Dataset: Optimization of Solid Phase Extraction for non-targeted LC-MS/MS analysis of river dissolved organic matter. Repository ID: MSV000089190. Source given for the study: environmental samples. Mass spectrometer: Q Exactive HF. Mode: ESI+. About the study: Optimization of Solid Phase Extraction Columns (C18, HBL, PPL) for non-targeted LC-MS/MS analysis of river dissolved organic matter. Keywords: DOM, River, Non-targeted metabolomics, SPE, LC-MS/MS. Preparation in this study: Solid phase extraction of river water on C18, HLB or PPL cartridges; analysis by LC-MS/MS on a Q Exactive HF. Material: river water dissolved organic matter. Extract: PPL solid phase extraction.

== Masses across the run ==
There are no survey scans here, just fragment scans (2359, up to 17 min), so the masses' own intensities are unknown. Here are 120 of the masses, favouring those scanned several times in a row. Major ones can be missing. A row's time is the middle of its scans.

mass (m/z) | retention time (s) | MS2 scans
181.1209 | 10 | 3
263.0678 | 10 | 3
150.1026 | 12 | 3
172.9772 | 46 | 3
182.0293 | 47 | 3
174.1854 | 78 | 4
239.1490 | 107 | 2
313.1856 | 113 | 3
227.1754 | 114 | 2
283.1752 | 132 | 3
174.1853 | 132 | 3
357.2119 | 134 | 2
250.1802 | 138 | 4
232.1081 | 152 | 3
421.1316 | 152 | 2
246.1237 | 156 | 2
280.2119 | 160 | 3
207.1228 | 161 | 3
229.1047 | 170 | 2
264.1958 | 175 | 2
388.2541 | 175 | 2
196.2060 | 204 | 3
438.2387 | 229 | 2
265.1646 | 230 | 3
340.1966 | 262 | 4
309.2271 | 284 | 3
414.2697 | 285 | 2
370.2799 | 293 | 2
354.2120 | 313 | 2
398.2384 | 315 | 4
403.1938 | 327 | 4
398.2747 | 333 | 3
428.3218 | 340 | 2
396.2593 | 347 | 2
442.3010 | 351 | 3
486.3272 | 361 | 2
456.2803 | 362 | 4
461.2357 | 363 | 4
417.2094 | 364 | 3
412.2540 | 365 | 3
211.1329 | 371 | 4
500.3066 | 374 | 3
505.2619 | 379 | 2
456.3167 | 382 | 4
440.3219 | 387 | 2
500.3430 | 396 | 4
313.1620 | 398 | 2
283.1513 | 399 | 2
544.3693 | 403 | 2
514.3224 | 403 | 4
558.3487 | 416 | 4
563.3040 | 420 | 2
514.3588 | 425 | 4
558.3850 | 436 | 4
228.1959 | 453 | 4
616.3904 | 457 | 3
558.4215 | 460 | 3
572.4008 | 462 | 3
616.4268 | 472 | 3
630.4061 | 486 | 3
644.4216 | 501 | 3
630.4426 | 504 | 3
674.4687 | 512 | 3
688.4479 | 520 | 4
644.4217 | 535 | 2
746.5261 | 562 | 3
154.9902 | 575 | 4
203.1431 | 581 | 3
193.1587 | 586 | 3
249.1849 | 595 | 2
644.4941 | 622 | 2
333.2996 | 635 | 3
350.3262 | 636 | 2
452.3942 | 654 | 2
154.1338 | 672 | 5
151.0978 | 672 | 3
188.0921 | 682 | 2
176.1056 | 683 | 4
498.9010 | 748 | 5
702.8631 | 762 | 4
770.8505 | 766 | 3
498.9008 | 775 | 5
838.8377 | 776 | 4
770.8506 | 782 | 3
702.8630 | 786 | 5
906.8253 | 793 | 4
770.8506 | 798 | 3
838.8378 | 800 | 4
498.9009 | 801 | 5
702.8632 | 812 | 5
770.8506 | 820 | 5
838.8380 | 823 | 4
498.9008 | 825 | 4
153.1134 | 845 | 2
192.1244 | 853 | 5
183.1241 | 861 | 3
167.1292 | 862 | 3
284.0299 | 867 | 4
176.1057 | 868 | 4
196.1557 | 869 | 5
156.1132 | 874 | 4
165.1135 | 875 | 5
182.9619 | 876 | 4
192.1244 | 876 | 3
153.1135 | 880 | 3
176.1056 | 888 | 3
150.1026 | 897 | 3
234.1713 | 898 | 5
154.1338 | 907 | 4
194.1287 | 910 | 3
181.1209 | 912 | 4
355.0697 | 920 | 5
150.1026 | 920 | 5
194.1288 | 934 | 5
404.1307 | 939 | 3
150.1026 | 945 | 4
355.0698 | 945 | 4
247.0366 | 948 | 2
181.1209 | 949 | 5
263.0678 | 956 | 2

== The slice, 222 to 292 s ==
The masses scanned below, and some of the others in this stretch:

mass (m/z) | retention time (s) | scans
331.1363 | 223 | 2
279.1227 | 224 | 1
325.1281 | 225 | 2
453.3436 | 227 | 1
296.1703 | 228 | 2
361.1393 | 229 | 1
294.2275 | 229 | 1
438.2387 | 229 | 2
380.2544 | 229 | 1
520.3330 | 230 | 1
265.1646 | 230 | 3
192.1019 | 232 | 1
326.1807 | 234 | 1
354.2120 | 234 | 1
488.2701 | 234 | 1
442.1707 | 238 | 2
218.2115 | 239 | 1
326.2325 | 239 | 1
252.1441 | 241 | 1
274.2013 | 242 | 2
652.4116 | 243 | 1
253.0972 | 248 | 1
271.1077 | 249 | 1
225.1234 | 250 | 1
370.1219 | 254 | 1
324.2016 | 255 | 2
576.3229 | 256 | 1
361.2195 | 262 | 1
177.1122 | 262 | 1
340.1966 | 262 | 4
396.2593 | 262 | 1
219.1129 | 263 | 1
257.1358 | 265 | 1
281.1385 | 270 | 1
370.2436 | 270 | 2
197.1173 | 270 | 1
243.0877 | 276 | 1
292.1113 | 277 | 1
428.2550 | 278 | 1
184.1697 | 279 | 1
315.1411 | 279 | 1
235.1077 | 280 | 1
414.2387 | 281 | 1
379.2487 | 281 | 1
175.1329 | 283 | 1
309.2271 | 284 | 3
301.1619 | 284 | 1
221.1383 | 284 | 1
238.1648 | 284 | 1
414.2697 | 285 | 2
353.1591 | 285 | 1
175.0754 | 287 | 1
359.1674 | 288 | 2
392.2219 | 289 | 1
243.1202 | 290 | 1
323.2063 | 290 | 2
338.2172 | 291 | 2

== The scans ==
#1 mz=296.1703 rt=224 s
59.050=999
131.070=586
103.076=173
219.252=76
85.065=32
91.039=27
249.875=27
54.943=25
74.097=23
Ion C12H26NO7+, likely [M+NH4]+ of C12H22O7; structure open. (p = 0.92).
Assigned peaks: m/z 59.050 C3H7O+ | m/z 103.076 C5H11O2+ | m/z 131.070 C6H11O3+

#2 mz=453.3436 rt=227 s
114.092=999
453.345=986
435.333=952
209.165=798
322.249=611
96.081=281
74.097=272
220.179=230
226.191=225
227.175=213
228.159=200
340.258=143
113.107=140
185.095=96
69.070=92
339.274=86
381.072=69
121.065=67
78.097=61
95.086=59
Ion formula C24H45N4O4+; adduct and structure open. (p = 0.99). Class: Lactams.
Assigned peaks: m/z 69.070 C5H9+ | m/z 74.097 C4H12N+ | m/z 95.086 C7H11+ | m/z 96.081 C6H10N+ | m/z 113.107 C6H13N2+ | m/z 114.092 C6H12NO+ | m/z 121.065 C8H9O+ | m/z 209.165 C12H21N2O+ | m/z 226.191 C12H24N3O+ | m/z 227.175 C12H23N2O2+ | m/z 322.249 C18H32N3O2+ | m/z 435.333 C24H43N4O3+ (H2O lost) | m/z 453.345 C24H45N4O4+ (precursor)

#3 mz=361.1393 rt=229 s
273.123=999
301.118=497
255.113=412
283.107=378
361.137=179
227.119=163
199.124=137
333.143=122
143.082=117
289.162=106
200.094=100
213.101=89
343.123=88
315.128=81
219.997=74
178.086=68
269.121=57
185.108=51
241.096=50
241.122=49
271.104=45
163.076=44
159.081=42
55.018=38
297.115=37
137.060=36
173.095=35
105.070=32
Ion C18H21N2O6+, likely [M+H]+ of C18H20N2O6; structure open. (p = 0.93).
Possible structures for C18H20N2O6 [M+H]+ (probability): 0.09 CC1=C(CCC(=O)O)C(=Cc2[nH]c(C=O)c(C)c2CCC(=O)O)NC1=O (in silico) | 0.03 Cc1c(-c2[nH]c(C=O)c(CCC(=O)O)c2C)[nH]c(C=O)c1CCC(=O)O (in silico) | 0.03 Cc1c(C=O)[nH]c(-c2[nH]c(C=O)c(C)c2CCC(=O)O)c1CCC(=O)O (in silico) | 0.85 something else
Assigned peaks: m/z 143.082 C6H11N2O2+ | m/z 159.081 C11H11O+ | m/z 163.076 C10H11O2+ | m/z 178.086 C10H12NO2+ | m/z 185.108 C12H13N2+ | m/z 199.124 C13H15N2+ | m/z 200.094 C12H12N2O+• | m/z 227.119 C14H15N2O+ | m/z 241.122 C16H17O2+ | m/z 255.113 C15H15N2O2+ | m/z 273.123 C15H17N2O3+ (C3H4O3 lost) | m/z 283.107 C16H15N2O3+ (C2H6O3 lost) | m/z 301.118 C16H17N2O4+ (C2H4O2 lost) | m/z 361.137 C18H21N2O6+ (precursor)

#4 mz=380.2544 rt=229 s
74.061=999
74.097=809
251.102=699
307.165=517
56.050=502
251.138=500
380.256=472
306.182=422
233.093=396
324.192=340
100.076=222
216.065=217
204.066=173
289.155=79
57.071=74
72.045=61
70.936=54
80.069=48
Best structure, with high confidence: Celiprolol, CCN(CC)C(=O)Nc1ccc(OCC(O)CNC(C)(C)C)c(C(C)=O)c1 (C20H33N3O4, [M+H]+). (p = 0.95).
Possible structures for C20H33N3O4 [M+H]+ (probability): 0.95 Celiprolol, CCN(CC)C(=O)Nc1ccc(OCC(O)CNC(C)(C)C)c(C(C)=O)c1 | 0.05 something else
Assigned peaks: m/z 56.050 C3H6N+ | m/z 57.071 C4H9+ from *C(C)(C)C | m/z 72.045 C3H6NO+ | m/z 74.061 C3H8NO+ | m/z 74.097 C4H12N+ | m/z 100.076 C5H10NO+ from *C(=O)N(CC)CC | m/z 204.066 C11H10NO3+ | m/z 251.102 C12H15N2O4+ | m/z 306.182 C16H24N3O3+ (C4H10O lost) | m/z 307.165 C16H23N2O4+ (C4H11N lost) | m/z 324.192 C16H26N3O4+ from *NCC(O)COc1ccc(NC(=O)N(CC)CC)cc1C(C)=O | m/z 380.256 C20H34N3O4+ (precursor)

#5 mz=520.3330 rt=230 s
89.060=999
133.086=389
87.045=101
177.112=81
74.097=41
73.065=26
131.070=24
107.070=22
Neutral formula C22H46O12 ([M+NH4]+); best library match undecaethylene glycol, SMILES O(CCO)CCOCCOCCOCCOCCOCCOCCOCCOCCOCCO.
Assigned peaks: m/z 73.065 C4H9O+ | m/z 87.045 C4H7O2+ | m/z 89.060 C4H9O2+ from *CCOCCO | m/z 131.070 C6H11O3+ | m/z 133.086 C6H13O3+ from *CCOCCOCCO | m/z 177.112 C8H17O4+ from *CCOCCOCCOCCO

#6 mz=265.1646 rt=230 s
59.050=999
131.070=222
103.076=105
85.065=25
Ion C12H25O6+, likely [M+H]+ of C12H24O6; structure open. (p = 0.98).
Possible structures for C12H24O6 [M+H]+ (probability): 0.16 CC(O)COC(C)COC(C)COC(C)C(=O)O (in silico) | 0.11 2-[2-(2-hydroxypropoxy)propoxy]propyl 2-hydroxypropanoate, CC(O)COC(C)COC(C)COC(=O)C(C)O | 0.03 CC(CO)OCC(C)OCC(C)OCC(O)C=O | 0.70 something else
Assigned peaks: m/z 59.050 C3H7O+ | m/z 103.076 C5H11O2+ | m/z 131.070 C6H11O3+

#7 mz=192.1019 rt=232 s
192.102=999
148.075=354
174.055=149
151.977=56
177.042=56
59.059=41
Ion formula C11H14NO2+; adduct and structure open. (p = 0.97).
Assigned peaks: m/z 148.075 C9H10NO+ (C2H4O lost) | m/z 192.102 C11H14NO2+ (precursor)

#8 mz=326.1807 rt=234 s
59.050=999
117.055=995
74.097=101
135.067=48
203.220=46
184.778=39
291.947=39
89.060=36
Ion C13H28NO8+, likely [M+NH4]+ of C13H24O8; structure open. (p = 0.93).
Assigned peaks: m/z 59.050 C3H7O+ | m/z 117.055 C5H9O3+

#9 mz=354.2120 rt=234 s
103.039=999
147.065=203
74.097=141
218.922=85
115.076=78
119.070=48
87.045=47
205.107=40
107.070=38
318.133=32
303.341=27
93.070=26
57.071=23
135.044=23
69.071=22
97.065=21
Ion C15H32NO8+, likely [M+NH4]+ of C15H28O8; structure open. (p = 0.77).
Assigned peaks: m/z 87.045 C4H7O2+ | m/z 103.039 C4H7O3+ | m/z 115.076 C6H11O2+ | m/z 119.070 C5H11O3+ | m/z 147.065 C6H11O4+ | m/z 205.107 C9H17O5+

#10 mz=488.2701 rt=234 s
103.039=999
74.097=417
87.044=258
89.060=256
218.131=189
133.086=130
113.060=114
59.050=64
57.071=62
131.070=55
Ion formula C20H42NO12+; adduct and structure open. (p = 0.97).
Assigned peaks: m/z 57.071 C4H9+ | m/z 59.050 C3H7O+ | m/z 87.044 C4H7O2+ | m/z 89.060 C4H9O2+ | m/z 103.039 C4H7O3+ | m/z 113.060 C6H9O2+ | m/z 131.070 C6H11O3+ | m/z 133.086 C6H13O3+ | m/z 218.131 C14H18O2+•

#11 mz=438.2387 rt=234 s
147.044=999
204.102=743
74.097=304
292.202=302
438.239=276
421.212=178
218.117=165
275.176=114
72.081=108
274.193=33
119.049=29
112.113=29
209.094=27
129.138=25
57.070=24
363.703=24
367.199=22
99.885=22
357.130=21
Tentatively Dicoumaroyl Spermidine, O=C(C=Cc1ccc(O)cc1)NCCCCNCCCNC(=O)C=Cc1ccc(O)cc1 (C25H31N3O4, [M+H]+). (p = 0.51).
Possible structures for C25H31N3O4 [M+H]+ (probability): 0.51 Dicoumaroyl Spermidine, O=C(C=Cc1ccc(O)cc1)NCCCCNCCCNC(=O)C=Cc1ccc(O)cc1 | 0.09 O=C1CC(c2ccc(O)cc2)NCCCN(C(=O)C=Cc2ccc(O)cc2)CCCCN1 | 0.03 O=C1CC(c2ccc(O)cc2)NCCCCN(C(=O)C=Cc2ccc(O)cc2)CCCN1 (in silico) | 0.37 something else
Assigned peaks: m/z 72.081 C4H10N+ | m/z 74.097 C4H12N+ | m/z 147.044 C9H7O2+ | m/z 204.102 C12H14NO2+ | m/z 218.117 C13H16NO2+ | m/z 275.176 C16H23N2O2+ | m/z 292.202 C16H26N3O2+ | m/z 421.212 C25H29N2O4+ (NH3 lost) | m/z 438.239 C25H32N3O4+ (precursor)

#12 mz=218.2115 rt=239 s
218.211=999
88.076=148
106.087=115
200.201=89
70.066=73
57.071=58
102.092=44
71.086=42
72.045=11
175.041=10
Ion C12H28NO2+, likely [M+H]+ of C12H27NO2; structure open. (p = 0.90).
Assigned peaks: m/z 57.071 C4H9+ | m/z 70.066 C4H8N+ | m/z 71.086 C5H11+ | m/z 72.045 C3H6NO+ | m/z 88.076 C4H10NO+ | m/z 102.092 C5H12NO+ | m/z 106.087 C4H12NO2+ | m/z 200.201 C12H26NO+ (H2O lost) | m/z 218.211 C12H28NO2+ (precursor)

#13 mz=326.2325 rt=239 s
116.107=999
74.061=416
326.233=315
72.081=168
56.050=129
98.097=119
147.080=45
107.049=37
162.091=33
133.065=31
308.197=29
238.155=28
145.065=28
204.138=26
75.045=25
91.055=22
Bisoprolol, C18H31NO4, [M+H]+, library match (level 2). SMILES CC(C)NCC(O)COc1ccc(COCCOC(C)C)cc1 No standard was run, so an isomer is possible.
Assigned peaks: m/z 56.050 C3H6N+ | m/z 72.081 C4H10N+ from *CNC(C)C | m/z 74.061 C3H8NO+ | m/z 75.045 C3H7O2+ | m/z 91.055 C7H7+ benzyl/tropylium | m/z 98.097 C6H12N+ | m/z 107.049 C7H7O+ hydroxybenzyl | m/z 116.107 C6H14NO+ from *CC(O)CNC(C)C | m/z 133.065 C9H9O+ | m/z 145.065 C10H9O+ | m/z 147.080 C10H11O+ | m/z 162.091 C10H12NO+ | m/z 326.233 C18H32NO4+ (precursor)

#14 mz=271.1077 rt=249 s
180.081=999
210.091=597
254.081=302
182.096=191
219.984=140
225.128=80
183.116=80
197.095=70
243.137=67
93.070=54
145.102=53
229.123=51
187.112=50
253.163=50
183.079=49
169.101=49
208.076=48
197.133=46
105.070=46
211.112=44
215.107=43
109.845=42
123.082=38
Ion C15H15N2O3+, likely [M+H]+ of C15H14N2O3; structure open. (p = 0.86).
Possible structures for C15H14N2O3 [M+H]+ (probability): 0.36 10,11-Dihydro-10,11-dihydroxycarbamazepine, NC(=O)N1c2ccccc2C(O)C(O)c2ccccc21 | 0.64 something else
Assigned peaks: m/z 93.070 C7H9+ | m/z 105.070 C8H9+ | m/z 145.102 C11H13+ | m/z 169.101 C13H13+ | m/z 180.081 C13H10N+ (C2H5NO3 lost) | m/z 182.096 C13H12N+ (C2H3NO3 lost) | m/z 183.116 C14H15+ (CN2O3 lost) | m/z 187.112 C13H15O+ (C2N2O2 lost) | m/z 197.095 C14H13O+ (CH2N2O2 lost) | m/z 208.076 C14H10NO+ (CH5NO2 lost) | m/z 210.091 C14H12NO+ (CH3NO2 lost) | m/z 215.107 C14H15O2+ (CN2O lost) | m/z 254.081 C15H12NO3+ (NH3 lost)

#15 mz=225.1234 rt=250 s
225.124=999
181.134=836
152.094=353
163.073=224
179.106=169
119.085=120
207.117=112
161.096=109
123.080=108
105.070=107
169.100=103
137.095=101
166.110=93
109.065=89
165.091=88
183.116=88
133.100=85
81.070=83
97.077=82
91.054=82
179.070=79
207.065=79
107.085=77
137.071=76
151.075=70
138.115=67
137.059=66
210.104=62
Ion C11H17N2O3+, likely [M+H]+ of C11H16N2O3; structure open. (p = 0.77).
Assigned peaks: m/z 81.070 C6H9+ | m/z 91.054 C7H7+ | m/z 97.077 C5H9N2+ | m/z 105.070 C8H9+ | m/z 107.085 C8H11+ | m/z 109.065 C7H9O+ | m/z 119.085 C9H11+ | m/z 123.080 C8H11O+ | m/z 133.100 C10H13+ (CH4N2O3 lost) | m/z 137.059 C8H9O2+ (C3H8N2O lost) | m/z 137.071 C7H9N2O+ (C4H8O2 lost) | m/z 151.075 C9H11O2+ (C2H6N2O lost) | m/z 152.094 C8H12N2O+• | m/z 165.091 C10H13O2+ (CH4N2O lost) | m/z 166.110 C9H14N2O+• | m/z 179.070 C10H11O3+ (CH6N2 lost) | m/z 181.134 C10H17N2O+ (CO2 lost) | m/z 225.124 C11H17N2O3+ (precursor)

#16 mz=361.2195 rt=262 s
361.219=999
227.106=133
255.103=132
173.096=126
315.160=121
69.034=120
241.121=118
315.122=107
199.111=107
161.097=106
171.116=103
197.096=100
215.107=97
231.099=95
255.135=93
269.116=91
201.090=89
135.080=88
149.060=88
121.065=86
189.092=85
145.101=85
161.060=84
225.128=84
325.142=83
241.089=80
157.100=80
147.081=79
Ion formula C16H34NaO7+; adduct and structure open. This ion alone may not settle the call.

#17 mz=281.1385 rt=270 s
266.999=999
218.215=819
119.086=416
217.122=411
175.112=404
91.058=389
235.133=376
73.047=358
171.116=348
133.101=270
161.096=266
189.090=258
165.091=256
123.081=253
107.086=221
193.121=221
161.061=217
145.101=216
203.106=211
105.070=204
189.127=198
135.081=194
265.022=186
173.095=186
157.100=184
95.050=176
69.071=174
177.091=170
Ion formula C15H21O5+; adduct and structure open. (p = 0.97).
Possible structures for C15H20O5 [M+H]+ (probability): 0.22 CC1C(=O)OC2C1CCC1(C)C(=O)C(=O)C(O)C(C)C21 | 0.78 something else
Assigned peaks: m/z 69.071 C5H9+ | m/z 95.050 C6H7O+ | m/z 105.070 C8H9+ | m/z 107.086 C8H11+ | m/z 119.086 C9H11+ | m/z 123.081 C8H11O+ | m/z 133.101 C10H13+ | m/z 135.081 C9H11O+ | m/z 145.101 C11H13+ | m/z 161.096 C11H13O+ | m/z 165.091 C10H13O2+ | m/z 171.116 C13H15+ | m/z 173.095 C12H13O+ | m/z 175.112 C12H15O+ | m/z 177.091 C11H13O2+ | m/z 189.127 C13H17O+ (C2H4O4 lost) | m/z 217.122 C14H17O2+ (CH2O2 + H2O lost) | m/z 235.133 C14H19O3+ (CH2O2 lost)

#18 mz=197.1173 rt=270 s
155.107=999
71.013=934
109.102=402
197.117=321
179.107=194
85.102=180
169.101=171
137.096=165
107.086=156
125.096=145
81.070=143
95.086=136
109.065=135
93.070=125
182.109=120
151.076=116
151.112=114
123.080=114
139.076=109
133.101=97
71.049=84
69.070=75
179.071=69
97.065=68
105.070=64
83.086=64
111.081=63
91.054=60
Ion C11H17O3+, likely [M+H]+ of C11H16O3; structure open. (p = 0.78).
Assigned peaks: m/z 69.070 C5H9+ | m/z 71.013 C3H3O2+ | m/z 71.049 C4H7O+ | m/z 81.070 C6H9+ | m/z 83.086 C6H11+ | m/z 85.102 C6H13+ | m/z 91.054 C7H7+ | m/z 93.070 C7H9+ | m/z 95.086 C7H11+ | m/z 97.065 C6H9O+ | m/z 105.070 C8H9+ (C3H8O3 lost) | m/z 107.086 C8H11+ (C3H6O3 lost) | m/z 109.065 C7H9O+ (C4H8O2 lost) | m/z 109.102 C8H13+ (C3H4O3 lost) | m/z 111.081 C7H11O+ (C4H6O2 lost) | m/z 123.080 C8H11O+ (C3H6O2 lost) | m/z 125.096 C8H13O+ (C3H4O2 lost) | m/z 133.101 C10H13+ (CH2O2 + H2O lost) | m/z 137.096 C9H13O+ (C2H4O2 lost) | m/z 139.076 C8H11O2+ (C3H6O lost) | m/z 151.076 C9H11O2+ (C2H6O lost) | m/z 151.112 C10H15O+ (CH2O2 lost) | m/z 155.107 C9H15O2+ (C2H2O lost) | m/z 179.107 C11H15O2+ (H2O lost) | m/z 197.117 C11H17O3+ (precursor)

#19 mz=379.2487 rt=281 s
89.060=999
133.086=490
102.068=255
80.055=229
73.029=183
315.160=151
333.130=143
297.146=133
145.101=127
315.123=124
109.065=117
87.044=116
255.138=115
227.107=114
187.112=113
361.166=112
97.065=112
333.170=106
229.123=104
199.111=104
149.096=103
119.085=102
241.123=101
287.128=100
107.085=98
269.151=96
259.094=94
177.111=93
Best ion formula, uncertain: C22H35O5+. (p = 0.59).
Assigned peaks: m/z 73.029 C3H5O2+ | m/z 87.044 C4H7O2+ | m/z 97.065 C6H9O+ | m/z 107.085 C8H11+ | m/z 109.065 C7H9O+ | m/z 119.085 C9H11+ | m/z 145.101 C11H13+ | m/z 149.096 C10H13O+ | m/z 187.112 C13H15O+ | m/z 199.111 C14H15O+

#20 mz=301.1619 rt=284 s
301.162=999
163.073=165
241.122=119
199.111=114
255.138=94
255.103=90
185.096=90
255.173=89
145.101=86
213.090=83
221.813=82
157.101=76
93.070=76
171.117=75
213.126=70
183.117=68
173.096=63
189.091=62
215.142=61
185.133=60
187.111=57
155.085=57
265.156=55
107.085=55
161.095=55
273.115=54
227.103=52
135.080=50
Low-mass fragments fit 171.117 C13H15+, 157.101 C12H13+, 145.101 C11H13+, 93.070 C7H9+.

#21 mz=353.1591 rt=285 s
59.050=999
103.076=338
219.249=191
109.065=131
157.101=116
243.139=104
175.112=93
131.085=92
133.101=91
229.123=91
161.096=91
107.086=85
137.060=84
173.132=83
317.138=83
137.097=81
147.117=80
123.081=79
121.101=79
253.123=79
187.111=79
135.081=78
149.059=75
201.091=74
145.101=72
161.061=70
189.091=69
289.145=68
Best ion formula, uncertain: C18H25O7+. (p = 0.59).
Possible structures for C18H24O7 [M+H]+ (probability): 0.10 COCCOCOC1CCC23CC(=O)C(CC12C)C1C(=O)OC(=O)C13 | 0.90 something else
Assigned peaks: m/z 59.050 C3H7O+ | m/z 103.076 C5H11O2+ | m/z 107.086 C8H11+ | m/z 109.065 C7H9O+ | m/z 121.101 C9H13+ | m/z 123.081 C8H11O+ | m/z 131.085 C10H11+ | m/z 133.101 C10H13+ | m/z 135.081 C9H11O+ | m/z 137.060 C8H9O2+ | m/z 137.097 C9H13O+ | m/z 145.101 C11H13+ | m/z 147.117 C11H15+ | m/z 149.059 C9H9O2+ | m/z 157.101 C12H13+ | m/z 161.061 C10H9O2+ | m/z 161.096 C11H13O+ | m/z 173.132 C13H17+ | m/z 175.112 C12H15O+ | m/z 187.111 C13H15O+ | m/z 189.091 C12H13O2+ | m/z 201.091 C13H13O2+ | m/z 229.123 C15H17O2+ | m/z 243.139 C16H19O2+ | m/z 253.123 C17H17O2+ | m/z 317.138 C18H21O5+ (2 H2O lost)

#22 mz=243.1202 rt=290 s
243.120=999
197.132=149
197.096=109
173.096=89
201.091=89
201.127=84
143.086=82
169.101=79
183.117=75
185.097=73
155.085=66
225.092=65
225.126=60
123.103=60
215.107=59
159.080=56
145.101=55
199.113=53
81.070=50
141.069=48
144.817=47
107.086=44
Best ion formula, uncertain: C10H20NaO5+. This ion alone may not settle the call.

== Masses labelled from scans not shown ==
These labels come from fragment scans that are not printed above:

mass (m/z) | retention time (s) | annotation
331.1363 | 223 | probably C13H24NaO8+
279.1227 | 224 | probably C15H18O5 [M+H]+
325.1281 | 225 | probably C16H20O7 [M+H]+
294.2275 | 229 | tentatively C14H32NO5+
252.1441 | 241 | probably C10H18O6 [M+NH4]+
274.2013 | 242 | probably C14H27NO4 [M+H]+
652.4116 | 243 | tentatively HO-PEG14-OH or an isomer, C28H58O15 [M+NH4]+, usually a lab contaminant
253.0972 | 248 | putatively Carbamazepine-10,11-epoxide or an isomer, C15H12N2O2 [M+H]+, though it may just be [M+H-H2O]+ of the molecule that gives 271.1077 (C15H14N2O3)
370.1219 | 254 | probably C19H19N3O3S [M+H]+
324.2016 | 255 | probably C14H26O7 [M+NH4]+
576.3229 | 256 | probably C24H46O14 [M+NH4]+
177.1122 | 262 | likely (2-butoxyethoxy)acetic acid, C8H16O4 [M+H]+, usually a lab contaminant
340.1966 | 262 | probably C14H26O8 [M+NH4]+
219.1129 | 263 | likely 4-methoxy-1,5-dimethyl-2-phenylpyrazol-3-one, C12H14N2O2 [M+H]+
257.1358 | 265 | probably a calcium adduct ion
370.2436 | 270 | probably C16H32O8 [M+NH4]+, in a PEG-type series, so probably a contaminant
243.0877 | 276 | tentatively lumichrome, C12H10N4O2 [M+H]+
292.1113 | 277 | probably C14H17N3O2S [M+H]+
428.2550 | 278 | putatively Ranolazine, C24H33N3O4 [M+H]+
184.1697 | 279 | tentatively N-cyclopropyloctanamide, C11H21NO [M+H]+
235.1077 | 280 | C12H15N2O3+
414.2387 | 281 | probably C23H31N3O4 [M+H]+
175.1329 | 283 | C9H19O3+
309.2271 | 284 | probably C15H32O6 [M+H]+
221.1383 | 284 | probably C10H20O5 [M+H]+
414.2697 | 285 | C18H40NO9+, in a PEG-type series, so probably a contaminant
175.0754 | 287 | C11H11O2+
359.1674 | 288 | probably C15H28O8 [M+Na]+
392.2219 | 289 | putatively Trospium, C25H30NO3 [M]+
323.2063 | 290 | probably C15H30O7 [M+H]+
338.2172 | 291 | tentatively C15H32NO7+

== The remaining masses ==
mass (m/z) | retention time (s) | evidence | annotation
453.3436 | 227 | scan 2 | C24H45N4O4+
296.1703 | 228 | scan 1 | probably C12H22O7 [M+NH4]+
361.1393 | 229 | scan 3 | probably C18H20N2O6 [M+H]+
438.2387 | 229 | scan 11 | tentatively Dicoumaroyl Spermidine, C25H31N3O4 [M+H]+
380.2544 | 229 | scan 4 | Celiprolol, C20H33N3O4 [M+H]+
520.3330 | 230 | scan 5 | putatively undecaethylene glycol, C22H46O12 [M+NH4]+, usually a lab contaminant
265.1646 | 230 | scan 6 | probably C12H24O6 [M+H]+
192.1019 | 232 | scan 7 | C11H14NO2+
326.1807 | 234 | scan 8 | probably C13H24O8 [M+NH4]+
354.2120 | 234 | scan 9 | probably C15H28O8 [M+NH4]+
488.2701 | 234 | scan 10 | C20H42NO12+
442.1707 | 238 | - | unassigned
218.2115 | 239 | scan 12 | probably C12H27NO2 [M+H]+
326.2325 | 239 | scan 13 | putatively Bisoprolol, C18H31NO4 [M+H]+
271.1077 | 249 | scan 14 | probably C15H14N2O3 [M+H]+
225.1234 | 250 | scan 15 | probably C11H16N2O3 [M+H]+
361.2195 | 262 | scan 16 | probably C16H34NaO7+
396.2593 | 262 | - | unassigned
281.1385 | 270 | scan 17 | C15H21O5+
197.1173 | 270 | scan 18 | probably C11H16O3 [M+H]+
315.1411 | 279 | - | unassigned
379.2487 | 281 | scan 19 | tentatively C22H35O5+
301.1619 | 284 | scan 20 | unassigned
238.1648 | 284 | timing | probably [M+NH4]+ of the molecule that gives 221.1383 (C10H20O5)
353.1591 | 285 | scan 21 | tentatively C18H25O7+
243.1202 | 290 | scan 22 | tentatively C10H20NaO5+

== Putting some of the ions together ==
- At 284 s, 2 masses probably come from one molecule, C10H20O5: 221.1383 [M+H]+ and 238.1648 [M+NH4]+.